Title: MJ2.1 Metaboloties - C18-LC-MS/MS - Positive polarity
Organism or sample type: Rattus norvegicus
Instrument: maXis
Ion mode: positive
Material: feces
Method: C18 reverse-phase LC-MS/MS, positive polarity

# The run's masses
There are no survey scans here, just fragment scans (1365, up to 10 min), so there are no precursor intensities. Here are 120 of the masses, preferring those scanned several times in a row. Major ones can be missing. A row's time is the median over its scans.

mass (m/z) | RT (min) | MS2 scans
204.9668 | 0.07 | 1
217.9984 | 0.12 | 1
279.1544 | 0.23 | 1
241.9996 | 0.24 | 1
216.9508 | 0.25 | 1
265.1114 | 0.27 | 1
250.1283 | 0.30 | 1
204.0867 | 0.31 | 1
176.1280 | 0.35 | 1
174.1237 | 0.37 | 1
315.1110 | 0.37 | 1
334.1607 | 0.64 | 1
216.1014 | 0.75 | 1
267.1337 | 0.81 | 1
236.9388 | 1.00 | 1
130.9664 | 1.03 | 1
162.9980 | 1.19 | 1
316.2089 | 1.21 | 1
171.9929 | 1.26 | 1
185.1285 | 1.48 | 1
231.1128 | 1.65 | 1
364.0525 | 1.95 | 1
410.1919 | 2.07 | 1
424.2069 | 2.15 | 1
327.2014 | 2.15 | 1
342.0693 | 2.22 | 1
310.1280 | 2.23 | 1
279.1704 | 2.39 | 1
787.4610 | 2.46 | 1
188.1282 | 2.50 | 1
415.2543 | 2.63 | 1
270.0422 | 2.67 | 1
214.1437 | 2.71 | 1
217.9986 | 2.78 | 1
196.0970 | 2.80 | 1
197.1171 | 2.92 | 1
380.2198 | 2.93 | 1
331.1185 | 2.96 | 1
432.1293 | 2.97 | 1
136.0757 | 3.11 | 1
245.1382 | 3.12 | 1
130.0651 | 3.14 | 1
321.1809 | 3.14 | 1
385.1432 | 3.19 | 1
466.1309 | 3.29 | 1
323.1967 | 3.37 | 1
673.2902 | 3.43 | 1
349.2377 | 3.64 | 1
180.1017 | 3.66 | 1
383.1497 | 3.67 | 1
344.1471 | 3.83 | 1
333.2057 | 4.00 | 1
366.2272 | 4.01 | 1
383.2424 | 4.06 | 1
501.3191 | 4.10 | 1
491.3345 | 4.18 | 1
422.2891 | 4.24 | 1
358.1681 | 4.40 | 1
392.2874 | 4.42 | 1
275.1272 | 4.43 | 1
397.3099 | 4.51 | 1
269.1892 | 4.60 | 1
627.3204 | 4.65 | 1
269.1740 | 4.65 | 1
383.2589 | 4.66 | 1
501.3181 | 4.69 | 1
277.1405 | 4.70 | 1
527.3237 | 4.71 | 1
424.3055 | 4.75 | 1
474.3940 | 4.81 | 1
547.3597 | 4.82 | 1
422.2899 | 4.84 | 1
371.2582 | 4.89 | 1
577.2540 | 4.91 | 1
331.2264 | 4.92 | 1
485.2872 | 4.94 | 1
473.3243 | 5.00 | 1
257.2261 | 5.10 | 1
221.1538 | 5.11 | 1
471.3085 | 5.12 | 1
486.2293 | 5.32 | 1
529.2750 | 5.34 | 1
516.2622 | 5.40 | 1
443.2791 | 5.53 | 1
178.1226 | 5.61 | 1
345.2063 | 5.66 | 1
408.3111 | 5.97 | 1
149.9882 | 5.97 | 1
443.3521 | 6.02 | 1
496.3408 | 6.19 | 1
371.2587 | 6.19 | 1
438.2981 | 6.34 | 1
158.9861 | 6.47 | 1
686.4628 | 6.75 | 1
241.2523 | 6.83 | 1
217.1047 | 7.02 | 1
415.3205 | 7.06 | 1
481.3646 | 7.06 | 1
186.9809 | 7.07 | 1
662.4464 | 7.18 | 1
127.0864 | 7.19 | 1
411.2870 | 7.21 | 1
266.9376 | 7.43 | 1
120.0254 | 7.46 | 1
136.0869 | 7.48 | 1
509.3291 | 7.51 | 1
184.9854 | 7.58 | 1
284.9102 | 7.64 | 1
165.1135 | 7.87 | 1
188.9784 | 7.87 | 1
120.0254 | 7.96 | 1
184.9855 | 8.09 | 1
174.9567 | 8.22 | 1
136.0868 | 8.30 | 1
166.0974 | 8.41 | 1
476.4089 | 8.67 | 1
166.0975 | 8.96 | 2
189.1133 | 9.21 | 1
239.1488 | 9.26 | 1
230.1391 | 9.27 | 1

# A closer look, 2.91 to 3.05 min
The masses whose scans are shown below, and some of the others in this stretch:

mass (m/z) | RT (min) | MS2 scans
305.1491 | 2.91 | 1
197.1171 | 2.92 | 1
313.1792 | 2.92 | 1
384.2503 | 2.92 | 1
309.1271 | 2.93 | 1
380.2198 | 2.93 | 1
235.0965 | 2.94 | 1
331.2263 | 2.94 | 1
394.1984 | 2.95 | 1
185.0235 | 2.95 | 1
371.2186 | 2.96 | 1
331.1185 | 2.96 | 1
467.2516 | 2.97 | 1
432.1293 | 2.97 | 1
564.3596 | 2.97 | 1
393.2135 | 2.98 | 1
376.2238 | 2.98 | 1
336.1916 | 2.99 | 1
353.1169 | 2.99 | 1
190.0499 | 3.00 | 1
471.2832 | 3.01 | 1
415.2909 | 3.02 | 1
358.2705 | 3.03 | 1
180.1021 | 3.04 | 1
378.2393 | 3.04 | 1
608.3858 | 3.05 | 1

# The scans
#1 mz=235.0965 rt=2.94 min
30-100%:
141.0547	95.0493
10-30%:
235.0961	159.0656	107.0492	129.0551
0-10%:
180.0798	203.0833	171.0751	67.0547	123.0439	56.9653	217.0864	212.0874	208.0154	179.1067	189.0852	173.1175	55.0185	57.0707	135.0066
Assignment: C13H15O4+; most likely C13H14O4 as [M+H]+. No structure assigned. Estimated probability 0.96.
Assigned peaks: 67.0547: C5H7+ | 95.0493: C6H7O+ | 107.0492: C7H7O+ | 123.0439: C7H7O2+ | 129.0551: C6H9O3+ | 141.0547: C7H9O3+ loss of C6H6O | 159.0656: C7H11O4+ loss of C6H4 | 235.0961: C13H15O4+ (precursor)

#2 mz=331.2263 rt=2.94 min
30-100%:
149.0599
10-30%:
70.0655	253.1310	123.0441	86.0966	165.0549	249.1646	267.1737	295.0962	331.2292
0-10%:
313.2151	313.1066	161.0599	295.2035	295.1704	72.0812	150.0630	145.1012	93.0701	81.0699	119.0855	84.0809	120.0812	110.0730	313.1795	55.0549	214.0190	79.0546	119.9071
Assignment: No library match. No formula scored well. Small ions: 145.1012 C11H13+, 93.0701 C7H9+, 86.0966 C5H12N+, 72.0812 C4H10N+, 70.0655 C4H8N+.

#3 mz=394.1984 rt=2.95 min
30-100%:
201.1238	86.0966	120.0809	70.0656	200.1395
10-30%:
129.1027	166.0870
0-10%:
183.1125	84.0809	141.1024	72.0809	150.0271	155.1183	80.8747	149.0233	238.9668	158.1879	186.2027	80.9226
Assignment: C19H28N3O6+; most likely C19H27N3O6 as [M+H]+. No structure assigned. Estimated probability 0.94. Likely class: Polypeptides.
Assigned peaks: 70.0656: C4H8N+ | 72.0809: C4H10N+ | 84.0809: C5H10N+ | 86.0966: C5H12N+ | 120.0809: C8H10N+ | 129.1027: C6H13N2O+ | 141.1024: C7H13N2O+ | 149.0233: C8H5O3+ | 155.1183: C8H15N2O+ | 166.0870: C9H12NO2+ | 183.1125: C9H15N2O2+ | 200.1395: C9H18N3O2+ | 201.1238: C9H17N2O3+
Candidates for C19H27N3O6 [M+H]+, with the chance of each: Asp-Ile-Phe, CCC(C)C(NC(=O)C(N)CC(=O)O)C(=O)NC(Cc1ccccc1)C(=O)O: 0.52 | Asp-Leu-Phe, CC(C)CC(NC(=O)C(N)CC(=O)O)C(=O)NC(Cc1ccccc1)C(=O)O: 0.07 | other: 0.41

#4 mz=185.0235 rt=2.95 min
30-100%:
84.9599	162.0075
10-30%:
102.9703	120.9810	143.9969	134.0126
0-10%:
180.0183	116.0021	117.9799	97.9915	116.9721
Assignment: Reads as calcium adduct ion (CaC5H9N2O3+). Estimated probability 0.93.

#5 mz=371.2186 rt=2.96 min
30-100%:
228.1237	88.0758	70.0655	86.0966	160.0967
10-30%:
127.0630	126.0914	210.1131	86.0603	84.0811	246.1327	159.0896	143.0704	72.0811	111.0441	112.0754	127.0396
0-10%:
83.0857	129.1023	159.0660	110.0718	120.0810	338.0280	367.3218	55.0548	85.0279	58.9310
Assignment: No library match. Ranked ion formulas (unconfirmed): C18H31N2O6+, score 0.14. Small ions: 143.0704 C7H11O3+, 127.0396 C6H7O3+, 120.0810 C8H10N+, 111.0441 C6H7O2+, 88.0758 C4H10NO+, 86.0966 C5H12N+, 86.0603 C4H8NO+, 85.0279 C4H5O2+, 84.0811 C5H10N+, 83.0857 C6H11+, 72.0811 C4H10N+, 70.0655 C4H8N+, 55.0548 C4H7+.

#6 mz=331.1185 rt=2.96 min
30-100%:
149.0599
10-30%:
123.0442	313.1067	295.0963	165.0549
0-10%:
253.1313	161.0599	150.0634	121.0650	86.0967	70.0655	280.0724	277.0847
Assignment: C18H19O6+; most likely C18H18O6 as [M+H]+. No structure assigned. Estimated probability 0.99. Likely class: Furanoid lignans.
Assigned peaks: 123.0442: C7H7O2+ | 149.0599: C9H9O2+ | 161.0599: C10H9O2+ | 165.0549: C9H9O3+ | 295.0963: C18H15O4+ loss of 2 H2O | 313.1067: C18H17O5+ loss of H2O
Candidates for C18H18O6 [M+H]+, with the chance of each: 3,4-bis[(3,4-dihydroxyphenyl)methyl]oxolan-2-one, O=C1OCC(Cc2ccc(O)c(O)c2)C1Cc1ccc(O)c(O)c1: 0.13 | O=C1OCC(Cc2cc(O)cc(O)c2)C1Cc1cc(O)cc(O)c1 (in silico): 0.06 | other: 0.81

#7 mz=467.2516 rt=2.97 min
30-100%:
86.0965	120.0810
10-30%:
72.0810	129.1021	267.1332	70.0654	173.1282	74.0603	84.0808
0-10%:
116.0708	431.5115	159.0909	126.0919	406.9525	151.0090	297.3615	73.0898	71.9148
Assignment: C22H35N4O7+; most likely C22H34N4O7 as [M+H]+. No structure assigned. Estimated probability 0.74.
Assigned peaks: 70.0654: C4H8N+ | 72.0810: C4H10N+ | 74.0603: C3H8NO+ | 84.0808: C5H10N+ | 86.0965: C5H12N+ | 116.0708: C5H10NO2+ | 120.0810: C8H10N+ | 126.0919: C7H12NO+ | 129.1021: C6H13N2O+ | 159.0909: C10H11N2+ | 173.1282: C8H17N2O2+ | 267.1332: C13H19N2O4+

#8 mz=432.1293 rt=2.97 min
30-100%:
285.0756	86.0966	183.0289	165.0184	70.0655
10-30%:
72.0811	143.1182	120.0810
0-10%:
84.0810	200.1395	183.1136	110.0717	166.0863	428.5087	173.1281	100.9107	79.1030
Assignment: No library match. Ranked ion formulas (unconfirmed): C22H18N5O5+, score 0.12. Small ions: 143.1182 C7H15N2O+, 120.0810 C8H10N+, 86.0966 C5H12N+, 84.0810 C5H10N+, 72.0811 C4H10N+, 70.0655 C4H8N+.

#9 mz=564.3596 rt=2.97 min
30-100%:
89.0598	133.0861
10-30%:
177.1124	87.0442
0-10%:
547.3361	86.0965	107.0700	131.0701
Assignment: dodecaethylene glycol, C24H50O13, [M+NH4]+, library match (level 2). SMILES OCCOCCOCCOCCOCCOCCOCCOCCOCCOCCOCCOCCO. (Organic oxygen compounds > Organooxygen compounds).
Assigned peaks: 87.0442: C4H7O2+ | 89.0598: C4H9O2+ | 131.0701: C6H11O3+ | 133.0861: C6H13O3+ | 177.1124: C8H17O4+

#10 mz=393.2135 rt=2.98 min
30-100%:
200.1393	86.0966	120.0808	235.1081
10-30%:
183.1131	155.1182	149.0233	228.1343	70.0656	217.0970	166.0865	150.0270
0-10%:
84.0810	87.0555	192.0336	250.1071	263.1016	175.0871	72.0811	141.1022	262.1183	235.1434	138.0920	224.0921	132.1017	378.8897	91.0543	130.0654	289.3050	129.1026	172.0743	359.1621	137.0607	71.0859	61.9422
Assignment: Tentatively Leu-Asn-Phe, CC(C)CC(N)C(=O)NC(CC(N)=O)C(=O)NC(Cc1ccccc1)C(=O)O or a related isomer (C19H28N4O5, [M+H]+). Estimated probability 0.52. Likely class: Polypeptides.
Assigned peaks: 70.0656: C4H8N+ | 72.0811: C4H10N+ | 84.0810: C5H10N+ | 86.0966: C5H12N+ | 87.0555: C3H7N2O+ | 120.0808: C8H10N+ | 141.1022: C7H13N2O+ | 149.0233: C8H5O3+ | 155.1182: C8H15N2O+ | 166.0865: C9H12NO2+ | 175.0871: C10H11N2O+ | 183.1131: C9H15N2O2+ | 200.1393: C9H18N3O2+ | 217.0970: C12H13N2O2+ | 228.1343: C10H18N3O3+ | 235.1081: C12H15N2O3+ | 250.1071: C13H16NO4+ | 263.1016: C13H15N2O4+

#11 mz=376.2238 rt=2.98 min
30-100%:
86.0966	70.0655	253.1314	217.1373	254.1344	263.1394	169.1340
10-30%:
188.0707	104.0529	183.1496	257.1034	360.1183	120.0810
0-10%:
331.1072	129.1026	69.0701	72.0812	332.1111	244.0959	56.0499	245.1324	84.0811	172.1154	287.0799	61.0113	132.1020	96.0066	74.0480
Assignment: C20H30N3O4+; most likely C20H29N3O4 as [M+H]+. No structure assigned. Estimated probability 0.72.
Assigned peaks: 56.0499: C3H6N+ | 69.0701: C5H9+ | 70.0655: C4H8N+ | 72.0812: C4H10N+ | 84.0811: C5H10N+ | 86.0966: C5H12N+ | 120.0810: C8H10N+ | 129.1026: C6H13N2O+ | 132.1020: C6H14NO2+ | 169.1340: C9H17N2O+ | 183.1496: C10H19N2O+ | 188.0707: C11H10NO2+ | 244.0959: C14H14NO3+ | 245.1324: C19H17+ | 253.1314: C13H19NO4+• | 257.1034: C15H15NO3+• | 263.1394: C14H19N2O3+

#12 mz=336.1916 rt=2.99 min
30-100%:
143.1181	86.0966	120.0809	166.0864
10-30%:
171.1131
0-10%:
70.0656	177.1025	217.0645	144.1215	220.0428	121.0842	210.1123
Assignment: Tentatively Gly-Leu-Phe, CC(C)CC(NC(=O)CN)C(=O)NC(Cc1ccccc1)C(=O)O or a related isomer (C17H25N3O4, [M+H]+). Estimated probability 0.52.
Assigned peaks: 70.0656: C4H8N+ | 86.0966: C5H12N+ | 120.0809: C8H10N+ | 143.1181: C7H15N2O+ | 166.0864: C9H12NO2+ | 171.1131: C8H15N2O2+ | 177.1025: C10H13N2O+
Candidates for C17H25N3O4 [M+H]+, with the chance of each: Gly-Leu-Phe, CC(C)CC(NC(=O)CN)C(=O)NC(Cc1ccccc1)C(=O)O: 0.29 | Gly-Phe-Leu, CC(C)CC(NC(=O)C(Cc1ccccc1)NC(=O)CN)C(=O)O: 0.05 | Gly-Phe-Ile, CCC(C)C(NC(=O)C(Cc1ccccc1)NC(=O)CN)C(=O)O: 0.05 | Gly-Ile-Phe, CCC(C)C(NC(=O)CN)C(=O)NC(Cc1ccccc1)C(=O)O: 0.05 | other: 0.56

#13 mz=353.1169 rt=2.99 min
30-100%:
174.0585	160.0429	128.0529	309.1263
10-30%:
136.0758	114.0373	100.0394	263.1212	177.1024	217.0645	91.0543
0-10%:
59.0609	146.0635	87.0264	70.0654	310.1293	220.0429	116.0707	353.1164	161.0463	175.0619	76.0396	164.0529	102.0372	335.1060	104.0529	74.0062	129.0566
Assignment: Tentatively Benzylpenicilloic acid, CC1(C)SC(C(NC(=O)Cc2ccccc2)C(=O)O)NC1C(=O)O (C16H20N2O5S, [M+H]+). Estimated probability 0.70. Likely class: Carboxylic acids and derivatives.
Assigned peaks: 59.0609: C2H7N2+ | 87.0264: C4H7S+ | 91.0543: C7H7+ | 100.0394: C4H6NO2+ | 114.0373: C5H8NS+ | 128.0529: C6H10NS+ | 136.0758: C8H10NO+ | 146.0635: C6H12NOS+ | 160.0429: C6H10NO2S+ | 174.0585: C7H12NO2S+ | 177.1024: C10H13N2O+ | 217.0645: C8H13N2O3S+ | 263.1212: C14H19N2OS+ loss of C2H2O4 | 309.1263: C15H21N2O3S+ loss of CO2 | 353.1164: C16H21N2O5S+ (precursor)
Candidates for C16H20N2O5S [M+H]+, with the chance of each: Benzylpenicilloic acid, CC1(C)SC(C(NC(=O)Cc2ccccc2)C(=O)O)NC1C(=O)O: 0.70 | CC1(C)C(C(=O)O)N2C(=O)C(NC(=O)Cc3ccccc3)C2[SH]1O: 0.07 | other: 0.23

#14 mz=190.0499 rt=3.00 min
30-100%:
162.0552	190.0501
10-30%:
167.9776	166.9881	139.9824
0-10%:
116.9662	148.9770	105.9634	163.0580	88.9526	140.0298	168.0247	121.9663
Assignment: [M+H]+ of C10H7NO3; probably Kynurenic acid, O=C(O)c1cc(=O)c2ccccc2[nH]1 or a near isomer. Estimated probability 0.77. Likely class: Quinolines and derivatives.
Assigned peaks: 162.0552: C9H8NO2+ loss of CO | 190.0501: C10H8NO3+ (precursor)
Candidates for C10H7NO3 [M+H]+, with the chance of each: Kynurenic acid, O=C(O)c1cc(=O)c2ccccc2[nH]1: 0.39 | other: 0.61

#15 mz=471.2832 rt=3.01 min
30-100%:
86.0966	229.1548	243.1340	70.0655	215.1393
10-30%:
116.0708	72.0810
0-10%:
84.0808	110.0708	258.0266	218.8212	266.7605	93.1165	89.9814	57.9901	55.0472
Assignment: C22H39N4O7+; most likely C22H38N4O7 as [M+H]+. No structure assigned. Estimated probability 0.93.
Assigned peaks: 70.0655: C4H8N+ | 72.0810: C4H10N+ | 84.0808: C5H10N+ | 86.0966: C5H12N+ | 89.9814: CNO4+ | 110.0708: C5H8N3+ | 116.0708: C5H10NO2+ | 215.1393: C10H19N2O3+ | 229.1548: C11H21N2O3+ | 243.1340: C11H19N2O4+

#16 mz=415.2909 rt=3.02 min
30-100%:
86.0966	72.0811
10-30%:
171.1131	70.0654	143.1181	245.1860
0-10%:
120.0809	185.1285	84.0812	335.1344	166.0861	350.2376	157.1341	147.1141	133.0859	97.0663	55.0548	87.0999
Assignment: C20H39N4O5+; most likely C20H38N4O5 as [M+H]+. No structure assigned. Estimated probability 0.96. Likely class: Polypeptides.
Assigned peaks: 70.0654: C4H8N+ | 72.0811: C4H10N+ | 84.0812: C5H10N+ | 86.0966: C5H12N+ | 120.0809: C8H10N+ | 143.1181: C7H15N2O+ | 157.1341: C8H17N2O+ | 166.0861: C9H12NO2+ | 171.1131: C8H15N2O2+ | 185.1285: C9H17N2O2+ | 245.1860: C12H25N2O3+

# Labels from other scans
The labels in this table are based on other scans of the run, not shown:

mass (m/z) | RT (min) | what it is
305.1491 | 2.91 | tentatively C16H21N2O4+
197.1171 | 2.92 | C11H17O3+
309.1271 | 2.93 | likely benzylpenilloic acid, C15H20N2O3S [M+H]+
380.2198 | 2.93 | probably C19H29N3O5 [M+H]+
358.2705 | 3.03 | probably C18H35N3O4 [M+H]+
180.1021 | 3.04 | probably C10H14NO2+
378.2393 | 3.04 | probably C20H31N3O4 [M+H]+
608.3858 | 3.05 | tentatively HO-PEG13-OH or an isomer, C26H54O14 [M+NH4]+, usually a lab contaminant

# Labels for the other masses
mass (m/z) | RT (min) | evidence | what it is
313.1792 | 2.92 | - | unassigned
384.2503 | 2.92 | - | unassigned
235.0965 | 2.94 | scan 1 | probably C13H14O4 [M+H]+
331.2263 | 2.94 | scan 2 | unassigned
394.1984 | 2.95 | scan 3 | probably C19H27N3O6 [M+H]+
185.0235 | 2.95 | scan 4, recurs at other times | probably a calcium adduct ion (perhaps background, or a peak's tail)
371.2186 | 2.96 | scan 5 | unassigned
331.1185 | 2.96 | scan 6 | probably C18H18O6 [M+H]+
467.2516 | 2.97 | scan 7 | probably C22H34N4O7 [M+H]+
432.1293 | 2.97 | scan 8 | unassigned
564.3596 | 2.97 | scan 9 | putatively dodecaethylene glycol, C24H50O13 [M+NH4]+, usually a lab contaminant
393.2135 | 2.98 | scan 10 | tentatively Leu-Asn-Phe or an isomer, C19H28N4O5 [M+H]+
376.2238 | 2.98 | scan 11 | probably C20H29N3O4 [M+H]+
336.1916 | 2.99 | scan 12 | tentatively Gly-Leu-Phe or an isomer, C17H25N3O4 [M+H]+
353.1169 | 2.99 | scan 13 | tentatively Benzylpenicilloic acid, C16H20N2O5S [M+H]+
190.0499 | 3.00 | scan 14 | likely Kynurenic acid or an isomer, C10H7NO3 [M+H]+
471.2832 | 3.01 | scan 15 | probably C22H38N4O7 [M+H]+
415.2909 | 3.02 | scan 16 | probably C20H38N4O5 [M+H]+